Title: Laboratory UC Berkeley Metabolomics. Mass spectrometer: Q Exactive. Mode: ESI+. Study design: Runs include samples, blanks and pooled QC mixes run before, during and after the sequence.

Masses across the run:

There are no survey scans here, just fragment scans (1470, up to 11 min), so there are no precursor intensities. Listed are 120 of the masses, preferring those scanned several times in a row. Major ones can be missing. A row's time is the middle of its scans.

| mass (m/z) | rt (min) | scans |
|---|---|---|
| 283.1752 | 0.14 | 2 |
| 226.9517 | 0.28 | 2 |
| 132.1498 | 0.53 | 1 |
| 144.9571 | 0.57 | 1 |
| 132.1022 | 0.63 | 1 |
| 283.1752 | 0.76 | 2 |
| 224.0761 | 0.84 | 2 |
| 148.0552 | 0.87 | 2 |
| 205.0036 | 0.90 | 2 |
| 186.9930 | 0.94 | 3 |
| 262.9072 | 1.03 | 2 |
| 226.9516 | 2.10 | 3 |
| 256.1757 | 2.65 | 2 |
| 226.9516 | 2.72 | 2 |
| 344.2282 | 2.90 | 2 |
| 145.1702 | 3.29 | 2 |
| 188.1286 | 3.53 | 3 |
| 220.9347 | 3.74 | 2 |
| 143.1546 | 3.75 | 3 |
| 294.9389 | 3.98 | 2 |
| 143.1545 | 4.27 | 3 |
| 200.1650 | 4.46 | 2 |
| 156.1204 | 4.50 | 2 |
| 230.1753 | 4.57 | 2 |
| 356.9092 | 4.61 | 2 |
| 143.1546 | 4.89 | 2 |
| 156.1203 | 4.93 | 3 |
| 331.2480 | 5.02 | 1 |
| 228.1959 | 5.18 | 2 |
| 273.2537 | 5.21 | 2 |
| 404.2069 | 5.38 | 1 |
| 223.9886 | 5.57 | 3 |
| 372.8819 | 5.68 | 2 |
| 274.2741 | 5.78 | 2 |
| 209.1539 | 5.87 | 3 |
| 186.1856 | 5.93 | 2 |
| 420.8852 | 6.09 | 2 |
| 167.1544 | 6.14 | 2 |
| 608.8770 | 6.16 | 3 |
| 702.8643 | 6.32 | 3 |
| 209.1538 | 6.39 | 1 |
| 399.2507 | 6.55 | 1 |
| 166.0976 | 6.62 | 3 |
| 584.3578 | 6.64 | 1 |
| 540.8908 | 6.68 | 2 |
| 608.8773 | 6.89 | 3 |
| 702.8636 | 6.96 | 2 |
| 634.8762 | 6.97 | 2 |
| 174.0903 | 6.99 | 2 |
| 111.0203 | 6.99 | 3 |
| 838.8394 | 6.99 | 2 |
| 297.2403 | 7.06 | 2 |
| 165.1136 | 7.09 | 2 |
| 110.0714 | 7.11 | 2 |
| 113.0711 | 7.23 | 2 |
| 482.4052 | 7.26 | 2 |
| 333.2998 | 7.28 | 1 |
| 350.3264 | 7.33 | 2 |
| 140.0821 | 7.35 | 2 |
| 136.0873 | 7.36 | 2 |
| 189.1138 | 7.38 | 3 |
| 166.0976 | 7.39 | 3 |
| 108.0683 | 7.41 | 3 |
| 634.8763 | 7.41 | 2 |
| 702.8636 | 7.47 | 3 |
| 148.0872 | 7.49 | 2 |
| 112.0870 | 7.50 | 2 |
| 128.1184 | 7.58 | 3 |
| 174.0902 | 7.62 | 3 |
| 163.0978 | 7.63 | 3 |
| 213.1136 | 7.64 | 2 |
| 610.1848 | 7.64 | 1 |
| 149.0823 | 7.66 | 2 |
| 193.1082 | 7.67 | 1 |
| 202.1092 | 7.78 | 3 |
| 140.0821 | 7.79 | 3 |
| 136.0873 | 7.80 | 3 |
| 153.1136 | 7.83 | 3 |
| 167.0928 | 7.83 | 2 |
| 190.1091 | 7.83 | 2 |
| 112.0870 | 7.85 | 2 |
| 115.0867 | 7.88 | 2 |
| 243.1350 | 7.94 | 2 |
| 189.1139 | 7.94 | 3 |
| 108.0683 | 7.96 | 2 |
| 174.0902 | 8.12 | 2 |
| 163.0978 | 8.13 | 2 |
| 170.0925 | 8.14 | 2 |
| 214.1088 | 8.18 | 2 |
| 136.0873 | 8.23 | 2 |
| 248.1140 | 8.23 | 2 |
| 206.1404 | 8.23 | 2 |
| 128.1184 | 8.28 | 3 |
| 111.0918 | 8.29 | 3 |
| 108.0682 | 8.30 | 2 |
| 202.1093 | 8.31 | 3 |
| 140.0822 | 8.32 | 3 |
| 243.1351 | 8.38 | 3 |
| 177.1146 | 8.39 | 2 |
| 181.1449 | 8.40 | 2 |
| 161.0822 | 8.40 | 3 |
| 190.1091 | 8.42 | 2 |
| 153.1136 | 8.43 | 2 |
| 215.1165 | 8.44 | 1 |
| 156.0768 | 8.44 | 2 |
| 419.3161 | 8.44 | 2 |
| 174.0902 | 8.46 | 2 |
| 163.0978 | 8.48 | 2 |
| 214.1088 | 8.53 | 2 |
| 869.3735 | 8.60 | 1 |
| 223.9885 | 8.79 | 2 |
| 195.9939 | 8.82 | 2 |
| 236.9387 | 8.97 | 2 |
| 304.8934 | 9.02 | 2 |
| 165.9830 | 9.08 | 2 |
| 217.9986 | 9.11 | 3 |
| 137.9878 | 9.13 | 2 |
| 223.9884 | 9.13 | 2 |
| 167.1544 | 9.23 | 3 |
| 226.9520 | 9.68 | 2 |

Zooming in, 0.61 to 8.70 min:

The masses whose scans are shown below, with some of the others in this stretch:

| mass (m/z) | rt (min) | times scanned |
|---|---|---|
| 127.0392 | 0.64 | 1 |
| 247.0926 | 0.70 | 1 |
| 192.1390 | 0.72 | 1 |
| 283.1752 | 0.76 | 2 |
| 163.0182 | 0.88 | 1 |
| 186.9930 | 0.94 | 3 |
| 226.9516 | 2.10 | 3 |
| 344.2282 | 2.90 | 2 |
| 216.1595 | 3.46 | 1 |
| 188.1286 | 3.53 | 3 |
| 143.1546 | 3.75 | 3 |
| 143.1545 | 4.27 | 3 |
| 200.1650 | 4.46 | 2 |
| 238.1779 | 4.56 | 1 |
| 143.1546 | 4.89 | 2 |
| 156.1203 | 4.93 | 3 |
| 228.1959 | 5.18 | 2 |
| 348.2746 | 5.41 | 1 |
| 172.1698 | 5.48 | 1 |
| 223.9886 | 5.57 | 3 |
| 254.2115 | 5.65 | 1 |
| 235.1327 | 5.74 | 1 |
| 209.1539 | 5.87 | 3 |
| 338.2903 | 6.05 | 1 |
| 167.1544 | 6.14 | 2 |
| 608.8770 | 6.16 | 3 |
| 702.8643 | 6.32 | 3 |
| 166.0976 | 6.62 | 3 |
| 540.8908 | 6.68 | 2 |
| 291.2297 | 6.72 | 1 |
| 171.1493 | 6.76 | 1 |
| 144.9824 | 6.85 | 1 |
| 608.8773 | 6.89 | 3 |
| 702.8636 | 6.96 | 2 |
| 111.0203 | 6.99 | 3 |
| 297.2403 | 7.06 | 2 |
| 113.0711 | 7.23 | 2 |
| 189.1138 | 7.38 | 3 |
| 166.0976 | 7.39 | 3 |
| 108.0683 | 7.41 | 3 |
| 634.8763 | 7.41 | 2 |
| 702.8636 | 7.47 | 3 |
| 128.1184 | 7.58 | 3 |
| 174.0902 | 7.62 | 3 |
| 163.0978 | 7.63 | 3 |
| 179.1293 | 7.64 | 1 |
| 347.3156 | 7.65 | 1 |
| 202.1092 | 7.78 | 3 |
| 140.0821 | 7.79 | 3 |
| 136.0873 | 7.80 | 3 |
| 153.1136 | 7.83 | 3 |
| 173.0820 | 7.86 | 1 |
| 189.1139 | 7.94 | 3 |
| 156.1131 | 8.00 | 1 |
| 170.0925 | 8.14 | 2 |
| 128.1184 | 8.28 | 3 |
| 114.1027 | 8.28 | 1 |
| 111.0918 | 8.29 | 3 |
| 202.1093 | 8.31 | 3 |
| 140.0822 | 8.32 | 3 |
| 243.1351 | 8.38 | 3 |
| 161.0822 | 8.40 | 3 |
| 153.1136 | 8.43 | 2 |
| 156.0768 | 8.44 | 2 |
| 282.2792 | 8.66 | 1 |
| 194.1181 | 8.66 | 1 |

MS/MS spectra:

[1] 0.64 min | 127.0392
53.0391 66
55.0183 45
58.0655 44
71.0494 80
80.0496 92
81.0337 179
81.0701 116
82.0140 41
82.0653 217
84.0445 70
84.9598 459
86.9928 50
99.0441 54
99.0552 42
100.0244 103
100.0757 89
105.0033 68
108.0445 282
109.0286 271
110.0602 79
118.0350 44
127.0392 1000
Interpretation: Composition C6H7O3+; not identified further. This scan alone may not settle the call.

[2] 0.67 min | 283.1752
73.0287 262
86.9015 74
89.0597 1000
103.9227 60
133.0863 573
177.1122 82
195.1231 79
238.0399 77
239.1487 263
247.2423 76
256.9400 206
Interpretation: Formula C12H26O7, ion [M+H]+. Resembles Hexaethylene glycol (OCCOCCOCCOCCOCCOCCO) but not peak for peak; possibly an isomer.
Peak assignments:
  239.1487 = C10H23O6+ loss of C2H4O
  195.1231 = C8H19O5+ loss of C4H8O2
  177.1122 = C8H17O4+
  133.0863 = C6H13O3+
  89.0597 = C4H9O2+

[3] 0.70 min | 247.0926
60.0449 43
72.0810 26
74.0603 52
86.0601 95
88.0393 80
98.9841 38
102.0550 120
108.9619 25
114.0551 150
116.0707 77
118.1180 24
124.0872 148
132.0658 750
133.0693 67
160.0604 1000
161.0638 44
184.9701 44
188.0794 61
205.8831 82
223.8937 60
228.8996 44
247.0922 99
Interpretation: Composition C9H15N2O6+; not identified further.
Structure candidates, most likely first:
  O=C(O)CN(CO)CCN(CC(=O)O)CC(=O)O as [M+H-H2O]+ 0.17
  C=[N+](CCN(CC(=O)O)CC(=O)O)CC(=O)O as [M]+ 0.06
  not listed 0.77
Peak assignments:
  247.0922 = precursor
  160.0604 = C6H10NO4+ loss of C3H5NO2
  132.0658 = C5H10NO3+
  116.0707 = C5H10NO2+
  114.0551 = C5H8NO2+
  102.0550 = C4H8NO2+
  88.0393 = C3H6NO2+
  86.0601 = C4H8NO+
  74.0603 = C3H8NO+
  60.0449 = C2H6NO+

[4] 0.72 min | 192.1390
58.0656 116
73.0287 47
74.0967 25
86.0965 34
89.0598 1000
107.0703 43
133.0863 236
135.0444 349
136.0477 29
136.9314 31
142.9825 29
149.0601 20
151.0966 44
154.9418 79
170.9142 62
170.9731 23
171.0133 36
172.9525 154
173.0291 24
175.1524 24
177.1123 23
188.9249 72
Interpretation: Low-mass fragments fit 58.0656 C3H8N+.

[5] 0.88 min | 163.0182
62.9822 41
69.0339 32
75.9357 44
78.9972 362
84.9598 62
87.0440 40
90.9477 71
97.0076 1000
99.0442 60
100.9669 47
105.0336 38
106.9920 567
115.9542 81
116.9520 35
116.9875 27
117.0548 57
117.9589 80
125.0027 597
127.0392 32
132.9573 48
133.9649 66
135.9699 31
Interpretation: Unknown.

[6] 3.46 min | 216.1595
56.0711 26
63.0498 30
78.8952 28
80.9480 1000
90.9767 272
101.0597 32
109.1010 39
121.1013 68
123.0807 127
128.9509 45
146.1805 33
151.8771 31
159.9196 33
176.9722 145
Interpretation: Ion formula probably C11H22NO3+. Some main peaks are unassigned, so the spectrum may be mixed.

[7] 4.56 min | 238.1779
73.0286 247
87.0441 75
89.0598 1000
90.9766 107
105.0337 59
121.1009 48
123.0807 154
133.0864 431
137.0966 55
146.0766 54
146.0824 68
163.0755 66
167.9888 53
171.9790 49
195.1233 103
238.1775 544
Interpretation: Composition C12H25NNaO2+; not identified further. This ion alone may not settle the call.
Peak assignments:
  238.1775 = precursor
  137.0966 = C9H13O+
  123.0807 = C8H11O+
  121.1009 = C9H13+
  87.0441 = C4H7O2+
  73.0286 = C3H5O2+

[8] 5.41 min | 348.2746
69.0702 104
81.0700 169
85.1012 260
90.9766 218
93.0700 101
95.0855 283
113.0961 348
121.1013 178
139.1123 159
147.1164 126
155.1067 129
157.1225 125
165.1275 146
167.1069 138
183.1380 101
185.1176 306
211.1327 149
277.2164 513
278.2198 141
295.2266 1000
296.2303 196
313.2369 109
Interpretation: Tentatively the lipid FA 18:1;O3 (C18H34O5, [M+NH4]+).
Peak assignments:
  313.2369 = C18H33O4+ loss of H2O + NH3
  295.2266 = C18H31O3+ loss of 2 H2O + NH3
  277.2164 = C18H29O2+
  185.1176 = C10H17O3+
  183.1380 = C11H19O2+
  167.1069 = C10H15O2+
  165.1275 = C11H17O+
  157.1225 = C9H17O2+
  155.1067 = C9H15O2+
  147.1164 = C11H15+
  139.1123 = C9H15O+
  121.1013 = C9H13+
  113.0961 = C7H13O+
  95.0855 = C7H11+
  93.0700 = C7H9+
  85.1012 = C6H13+
  81.0700 = C6H9+
  69.0702 = C5H9+

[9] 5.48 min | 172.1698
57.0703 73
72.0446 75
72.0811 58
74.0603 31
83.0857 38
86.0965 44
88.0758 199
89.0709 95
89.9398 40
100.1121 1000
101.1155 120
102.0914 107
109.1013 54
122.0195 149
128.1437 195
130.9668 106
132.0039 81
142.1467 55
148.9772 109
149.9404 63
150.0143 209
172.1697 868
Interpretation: C10H22NO+; most likely C10H21NO as [M+H]+. No structure assigned.
Structure candidates for C10H21NO [M+H]+, most likely first:
  N,N-Dimethyloctanamide, CCCCCCCC(=O)N(C)C 0.08
  N-pentylpentanamide, CCCCCNC(=O)CCCC 0.05
  Decanamide, CCCCCCCCCC(N)=O 0.05
  not listed 0.82
Peak assignments:
  172.1697 = precursor
  128.1437 = C8H18N+ loss of C2H4O
  109.1013 = C8H13+
  102.0914 = C5H12NO+ loss of C5H10
  100.1121 = C6H14N+ loss of C4H8O
  88.0758 = C4H10NO+ loss of C6H12
  86.0965 = C5H12N+ loss of C5H10O
  72.0811 = C4H10N+
  72.0446 = C3H6NO+
  57.0703 = C4H9+

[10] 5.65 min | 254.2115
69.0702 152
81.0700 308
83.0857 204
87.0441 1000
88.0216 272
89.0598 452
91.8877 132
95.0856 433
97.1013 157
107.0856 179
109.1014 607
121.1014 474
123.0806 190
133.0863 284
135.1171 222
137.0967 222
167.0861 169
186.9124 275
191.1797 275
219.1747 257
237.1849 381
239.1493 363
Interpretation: C15H28NO2+; most likely C15H24O2 as [M+NH4]+. No structure assigned.
Peak assignments:
  237.1849 = C15H25O2+ loss of NH3
  219.1747 = C15H23O+ loss of H2O + NH3
  191.1797 = C14H23+ loss of CH5NO2
  137.0967 = C9H13O+
  135.1171 = C10H15+
  123.0806 = C8H11O+
  121.1014 = C9H13+
  109.1014 = C8H13+
  107.0856 = C8H11+
  97.1013 = C7H13+
  95.0856 = C7H11+
  87.0441 = C4H7O2+
  83.0857 = C6H11+
  81.0700 = C6H9+
  69.0702 = C5H9+

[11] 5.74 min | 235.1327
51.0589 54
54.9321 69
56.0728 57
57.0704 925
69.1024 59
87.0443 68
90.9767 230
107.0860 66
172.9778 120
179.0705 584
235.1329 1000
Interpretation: C14H19O3+; most likely C14H18O3 as [M+H]+. No structure assigned.
Structure candidates for C14H18O3 [M+H]+, most likely first:
  7-tert-butyl-5,8-dihydroxy-3,4-dihydro-2H-naphthalen-1-one, CC(C)(C)c1cc(O)c2c(c1O)C(=O)CCC2 0.09
  1-(3-acetyl-5-tert-butyl-2-hydroxyphenyl)ethanone, CC(=O)c1cc(C(C)(C)C)cc(C(C)=O)c1O 0.04
  CC(C)(C)c1cc(C(=O)O)c(O)c2c1CCC2 0.04
  not listed 0.83
Peak assignments:
  235.1329 = precursor
  179.0705 = C10H11O3+ loss of C4H8
  107.0860 = C8H11+
  87.0443 = C4H7O2+
  57.0704 = C4H9+

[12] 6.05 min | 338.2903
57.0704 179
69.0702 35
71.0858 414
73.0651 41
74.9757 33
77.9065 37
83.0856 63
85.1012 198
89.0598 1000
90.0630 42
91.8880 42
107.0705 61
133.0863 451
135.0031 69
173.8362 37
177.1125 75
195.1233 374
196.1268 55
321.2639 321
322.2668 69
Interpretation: C17H40NO5+; most likely C17H36O5 as [M+NH4]+. No structure assigned.
Structure candidates for C17H36O5 [M+NH4]+, most likely first:
  2-[2-[2-(2-nonoxyethoxy)ethoxy]ethoxy]ethanol, CCCCCCCCCOCCOCCOCCOCCO 0.29
  2-[2-[2-[2-(7-methyloctoxy)ethoxy]ethoxy]ethoxy]ethanol, CC(C)CCCCCCOCCOCCOCCOCCO 0.18
  2-[2-[2-[2-(6-methyloctoxy)ethoxy]ethoxy]ethoxy]ethanol, CCC(C)CCCCCOCCOCCOCCOCCO 0.09
  not listed 0.44
Peak assignments:
  321.2639 = C17H37O5+ loss of NH3
  195.1233 = C8H19O5+
  107.0705 = C4H11O3+
  85.1012 = C6H13+
  83.0856 = C6H11+
  73.0651 = C4H9O+
  71.0858 = C5H11+
  57.0704 = C4H9+

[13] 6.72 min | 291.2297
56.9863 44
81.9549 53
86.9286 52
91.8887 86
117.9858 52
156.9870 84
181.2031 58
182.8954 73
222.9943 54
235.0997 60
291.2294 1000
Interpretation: Composition C17H32NaO2+; not identified further. This ion alone may not settle the call.

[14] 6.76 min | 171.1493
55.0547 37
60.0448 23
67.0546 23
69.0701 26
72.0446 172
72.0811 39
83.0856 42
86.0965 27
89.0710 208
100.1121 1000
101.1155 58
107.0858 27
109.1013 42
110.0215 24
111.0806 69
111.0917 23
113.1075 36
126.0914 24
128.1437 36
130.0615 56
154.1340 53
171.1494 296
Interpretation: C9H19N2O+; most likely C9H18N2O as [M+H]+. No structure assigned.
Structure candidates for C9H18N2O [M+H]+, most likely first:
  3-amino-N-cyclohexylpropanamide, NCCC(=O)NC1CCCCC1 0.04
  1-Cyclohexyl-3-ethylurea, CCNC(=O)NC1CCCCC1 0.04
  2-amino-N-cyclohexylpropanamide, CC(N)C(=O)NC1CCCCC1 0.03
  not listed 0.89
Peak assignments:
  171.1494 = precursor
  111.0806 = C7H11O+ loss of C2H8N2
  109.1013 = C8H13+ loss of CH6N2O
  100.1121 = C6H14N+ loss of C3H5NO
  89.0710 = C3H9N2O+ loss of C6H10
  83.0856 = C6H11+ loss of C3H8N2O
  72.0446 = C3H6NO+ loss of C6H13N

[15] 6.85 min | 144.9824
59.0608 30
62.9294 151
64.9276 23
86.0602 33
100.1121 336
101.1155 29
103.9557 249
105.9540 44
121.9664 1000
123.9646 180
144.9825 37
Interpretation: Reads as inorganic or metal-containing ion.

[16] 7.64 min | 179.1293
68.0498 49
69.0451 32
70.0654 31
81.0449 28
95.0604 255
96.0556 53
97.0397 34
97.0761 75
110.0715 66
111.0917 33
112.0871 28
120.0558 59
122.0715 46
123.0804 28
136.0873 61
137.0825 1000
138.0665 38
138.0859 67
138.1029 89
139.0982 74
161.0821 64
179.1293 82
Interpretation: Composition C9H15N4+; not identified further.
Peak assignments:
  179.1293 = precursor
  139.0982 = C6H11N4+ loss of C3H4
  138.1029 = C7H12N3+ loss of C2H3N
  137.0825 = C6H9N4+ loss of C3H6
  136.0873 = C7H10N3+ loss of C2H5N
  122.0715 = C6H8N3+ loss of C3H7N
  120.0558 = C6H6N3+ loss of C3H9N
  110.0715 = C5H8N3+ loss of C4H7N
  97.0761 = C5H9N2+ loss of C4H6N2
  96.0556 = C4H6N3+ loss of C5H9N
  95.0604 = C5H7N2+ loss of C4H8N2
  68.0498 = C4H6N+

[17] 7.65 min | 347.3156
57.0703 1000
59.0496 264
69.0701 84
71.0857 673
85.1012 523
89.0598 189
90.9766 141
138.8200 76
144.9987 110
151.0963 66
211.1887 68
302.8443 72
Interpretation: [M+H]+ of C20H42O4; a weak lead is 2-[2-(2-tetradecoxyethoxy)ethoxy]ethanol, CCCCCCCCCCCCCCOCCOCCOCCO or something close to it.
Peak assignments:
  151.0963 = C6H15O4+
  85.1012 = C6H13+
  71.0857 = C5H11+
  69.0701 = C5H9+
  59.0496 = C3H7O+
  57.0703 = C4H9+

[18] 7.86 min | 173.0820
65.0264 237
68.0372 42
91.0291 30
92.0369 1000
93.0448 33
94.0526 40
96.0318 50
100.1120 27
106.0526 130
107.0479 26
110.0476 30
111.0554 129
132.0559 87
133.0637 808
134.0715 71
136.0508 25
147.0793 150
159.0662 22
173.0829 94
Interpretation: Composition C9H9N4+; not identified further. Possibly formed in the source.
Peak assignments:
  173.0829 = precursor
  147.0793 = C8H9N3+•
  134.0715 = C7H8N3+ loss of C2HN
  133.0637 = C7H7N3+•
  132.0559 = C7H6N3+ loss of C2H3N
  106.0526 = C6H6N2+•
  92.0369 = C5H4N2+•
  65.0264 = C4H3N+•

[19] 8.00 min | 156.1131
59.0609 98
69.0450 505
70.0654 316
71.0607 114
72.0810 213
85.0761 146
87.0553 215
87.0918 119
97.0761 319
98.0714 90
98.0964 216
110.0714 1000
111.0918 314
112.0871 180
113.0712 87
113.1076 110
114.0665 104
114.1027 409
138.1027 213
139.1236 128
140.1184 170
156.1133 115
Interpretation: C7H14N3O+; most likely C7H13N3O as [M+H]+. No structure assigned.
Peak assignments:
  156.1133 = precursor
  138.1027 = C7H12N3+ loss of H2O
  114.1027 = C5H12N3+ loss of C2H2O
  114.0665 = C4H8N3O+ loss of C3H6
  113.1076 = C6H13N2+ loss of HNCO
  113.0712 = C5H9N2O+ loss of C2H5N
  112.0871 = C5H10N3+ loss of C2H4O
  111.0918 = C6H11N2+ loss of CH3NO
  110.0714 = C5H8N3+ loss of C2H6O
  98.0964 = C6H12N+ loss of CH2N2O
  98.0714 = C4H8N3+ loss of C3H6O
  97.0761 = C5H9N2+ loss of C2H5NO
  87.0918 = C4H11N2+ loss of C3H3NO
  87.0553 = C3H7N2O+ loss of C4H7N
  85.0761 = C4H9N2+ loss of C3H5NO
  72.0810 = C4H10N+ loss of C3H4N2O
  71.0607 = C3H7N2+ loss of C4H7NO
  70.0654 = C4H8N+ loss of C3H6N2O
  69.0450 = C3H5N2+ loss of C4H9NO
  59.0609 = C2H7N2+ loss of C5H7NO

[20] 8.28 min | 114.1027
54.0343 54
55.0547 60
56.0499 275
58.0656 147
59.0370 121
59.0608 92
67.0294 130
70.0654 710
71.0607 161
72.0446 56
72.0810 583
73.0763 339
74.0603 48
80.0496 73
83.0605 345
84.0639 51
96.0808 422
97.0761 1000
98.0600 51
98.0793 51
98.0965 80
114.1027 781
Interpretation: Composition C5H12N3+; not identified further.
Peak assignments:
  114.1027 = precursor
  97.0761 = C5H9N2+ loss of NH3
  83.0605 = C4H7N2+ loss of CH5N
  73.0763 = C3H9N2+ loss of C2H3N
  72.0810 = C4H10N+ loss of CH2N2
  71.0607 = C3H7N2+ loss of C2H5N
  70.0654 = C4H8N+ loss of CH4N2
  59.0608 = C2H7N2+ loss of C3H5N
  58.0656 = C3H8N+ loss of C2H4N2
  56.0499 = C3H6N+ loss of C2H6N2
  55.0547 = C4H7+ loss of CH5N3
  54.0343 = C3H4N+ loss of C2H8N2

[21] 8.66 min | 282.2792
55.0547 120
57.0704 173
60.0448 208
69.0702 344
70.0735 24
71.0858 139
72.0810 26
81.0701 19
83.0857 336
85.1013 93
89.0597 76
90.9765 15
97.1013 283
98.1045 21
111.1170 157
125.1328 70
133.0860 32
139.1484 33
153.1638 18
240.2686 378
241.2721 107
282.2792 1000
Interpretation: Composition C18H36NO+; not identified further.
Structure candidates, most likely first:
  N-[(E)-hexadec-2-enyl]acetamide, CCCCCCCCCCCCCC=CCNC(C)=O as [M+H]+ 0.44
  N-[(2S,3R)-3-hydroxyhexadecan-2-yl]acetamide, CCCCCCCCCCCCCC(O)C(C)NC(C)=O as [M+H-H2O]+ 0.08
  not listed 0.48
Peak assignments:
  282.2792 = precursor
  240.2686 = C16H34N+ loss of C2H2O
  153.1638 = C11H21+
  139.1484 = C10H19+
  125.1328 = C9H17+
  111.1170 = C8H15+
  97.1013 = C7H13+
  85.1013 = C6H13+
  83.0857 = C6H11+
  81.0701 = C6H9+
  72.0810 = C4H10N+
  71.0858 = C5H11+
  69.0702 = C5H9+
  60.0448 = C2H6NO+
  57.0704 = C4H9+
  55.0547 = C4H7+

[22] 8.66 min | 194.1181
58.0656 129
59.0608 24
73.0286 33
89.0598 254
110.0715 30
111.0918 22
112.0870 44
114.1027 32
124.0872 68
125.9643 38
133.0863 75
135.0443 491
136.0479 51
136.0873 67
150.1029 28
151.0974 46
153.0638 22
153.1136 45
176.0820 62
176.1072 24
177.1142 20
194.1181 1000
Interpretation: Composition C11H16NO2+; not identified further.
Structure candidates for C11H16NO2 [M]+, most likely first:
  (4-carboxyphenyl)methyl-trimethylazanium, C[N+](C)(C)Cc1ccc(C(=O)O)cc1 0.41
  not listed 0.59
Peak assignments:
  194.1181 = precursor
  176.1072 = C11H14NO+ loss of H2O
  135.0443 = C8H7O2+ loss of C3H9N
  73.0286 = C3H5O2+
  58.0656 = C3H8N+

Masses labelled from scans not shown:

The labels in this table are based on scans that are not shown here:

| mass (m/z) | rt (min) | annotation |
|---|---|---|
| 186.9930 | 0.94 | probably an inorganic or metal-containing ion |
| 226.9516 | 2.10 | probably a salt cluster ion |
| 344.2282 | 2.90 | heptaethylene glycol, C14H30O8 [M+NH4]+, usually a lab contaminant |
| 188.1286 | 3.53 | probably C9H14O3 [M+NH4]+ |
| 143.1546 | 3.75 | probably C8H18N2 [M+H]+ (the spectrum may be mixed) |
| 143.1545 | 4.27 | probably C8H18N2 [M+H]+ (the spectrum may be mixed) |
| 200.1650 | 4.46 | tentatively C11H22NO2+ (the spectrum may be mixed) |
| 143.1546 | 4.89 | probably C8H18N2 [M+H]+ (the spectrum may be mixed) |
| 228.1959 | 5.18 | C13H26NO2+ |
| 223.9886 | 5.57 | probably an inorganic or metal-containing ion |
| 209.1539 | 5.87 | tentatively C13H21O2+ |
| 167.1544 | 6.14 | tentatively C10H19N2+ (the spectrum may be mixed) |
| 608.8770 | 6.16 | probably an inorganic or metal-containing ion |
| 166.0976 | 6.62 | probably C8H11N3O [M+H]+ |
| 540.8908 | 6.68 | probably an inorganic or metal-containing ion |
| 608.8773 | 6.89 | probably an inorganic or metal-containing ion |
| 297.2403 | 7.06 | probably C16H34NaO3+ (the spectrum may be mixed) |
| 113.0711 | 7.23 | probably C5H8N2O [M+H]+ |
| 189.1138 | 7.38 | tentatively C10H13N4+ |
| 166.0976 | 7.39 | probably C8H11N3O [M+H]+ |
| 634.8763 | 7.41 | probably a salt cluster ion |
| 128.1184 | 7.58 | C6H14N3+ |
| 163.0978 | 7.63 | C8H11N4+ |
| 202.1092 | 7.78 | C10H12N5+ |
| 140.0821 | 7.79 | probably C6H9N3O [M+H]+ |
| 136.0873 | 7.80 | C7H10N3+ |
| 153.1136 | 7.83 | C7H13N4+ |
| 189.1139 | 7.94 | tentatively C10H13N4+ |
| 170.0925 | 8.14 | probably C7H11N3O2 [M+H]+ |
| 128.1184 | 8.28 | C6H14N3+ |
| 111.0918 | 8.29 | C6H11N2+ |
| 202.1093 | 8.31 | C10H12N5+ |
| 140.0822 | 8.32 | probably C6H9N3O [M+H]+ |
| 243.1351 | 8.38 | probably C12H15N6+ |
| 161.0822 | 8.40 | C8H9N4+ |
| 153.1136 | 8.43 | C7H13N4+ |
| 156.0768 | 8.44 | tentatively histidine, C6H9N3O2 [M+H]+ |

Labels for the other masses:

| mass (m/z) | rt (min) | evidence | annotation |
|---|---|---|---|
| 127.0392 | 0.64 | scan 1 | probably C6H7O3+ |
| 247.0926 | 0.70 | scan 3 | C9H15N2O6+ |
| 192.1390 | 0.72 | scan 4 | unlabelled |
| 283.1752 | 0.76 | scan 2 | tentatively Hexaethylene glycol or an isomer, C12H26O7 [M+H]+, usually a lab contaminant |
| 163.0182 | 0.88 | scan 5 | unlabelled |
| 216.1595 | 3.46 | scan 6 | tentatively C11H22NO3+ (the spectrum may be mixed) |
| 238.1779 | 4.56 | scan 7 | probably C12H25NNaO2+ |
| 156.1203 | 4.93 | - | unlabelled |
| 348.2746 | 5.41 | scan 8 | tentatively FA 18:1;O3, C18H34O5 [M+NH4]+ |
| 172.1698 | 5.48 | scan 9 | probably C10H21NO [M+H]+ |
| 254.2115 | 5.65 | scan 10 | probably C15H24O2 [M+NH4]+ |
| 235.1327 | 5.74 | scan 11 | probably C14H18O3 [M+H]+ |
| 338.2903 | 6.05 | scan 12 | probably C17H36O5 [M+NH4]+ |
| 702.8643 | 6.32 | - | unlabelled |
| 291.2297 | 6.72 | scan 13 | probably C17H32NaO2+ |
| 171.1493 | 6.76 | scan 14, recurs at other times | probably C9H18N2O [M+H]+ (perhaps background, or a peak's tail) |
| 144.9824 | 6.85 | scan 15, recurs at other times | probably an inorganic or metal-containing ion (perhaps background, or a peak's tail) |
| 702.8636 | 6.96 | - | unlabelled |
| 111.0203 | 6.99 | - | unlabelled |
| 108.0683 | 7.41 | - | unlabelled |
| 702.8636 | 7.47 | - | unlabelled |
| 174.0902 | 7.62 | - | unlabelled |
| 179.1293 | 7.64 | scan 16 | C9H15N4+ |
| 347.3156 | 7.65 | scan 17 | tentatively 2-[2-(2-tetradecoxyethoxy)ethoxy]ethanol or an isomer, C20H42O4 [M+H]+, usually a lab contaminant |
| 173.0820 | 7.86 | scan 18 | probably C9H9N4+ |
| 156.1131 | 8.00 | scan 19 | probably C7H13N3O [M+H]+ |
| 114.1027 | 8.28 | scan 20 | C5H12N3+ |
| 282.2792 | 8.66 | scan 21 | C18H36NO+ |
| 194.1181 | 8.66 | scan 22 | C11H16NO2+ |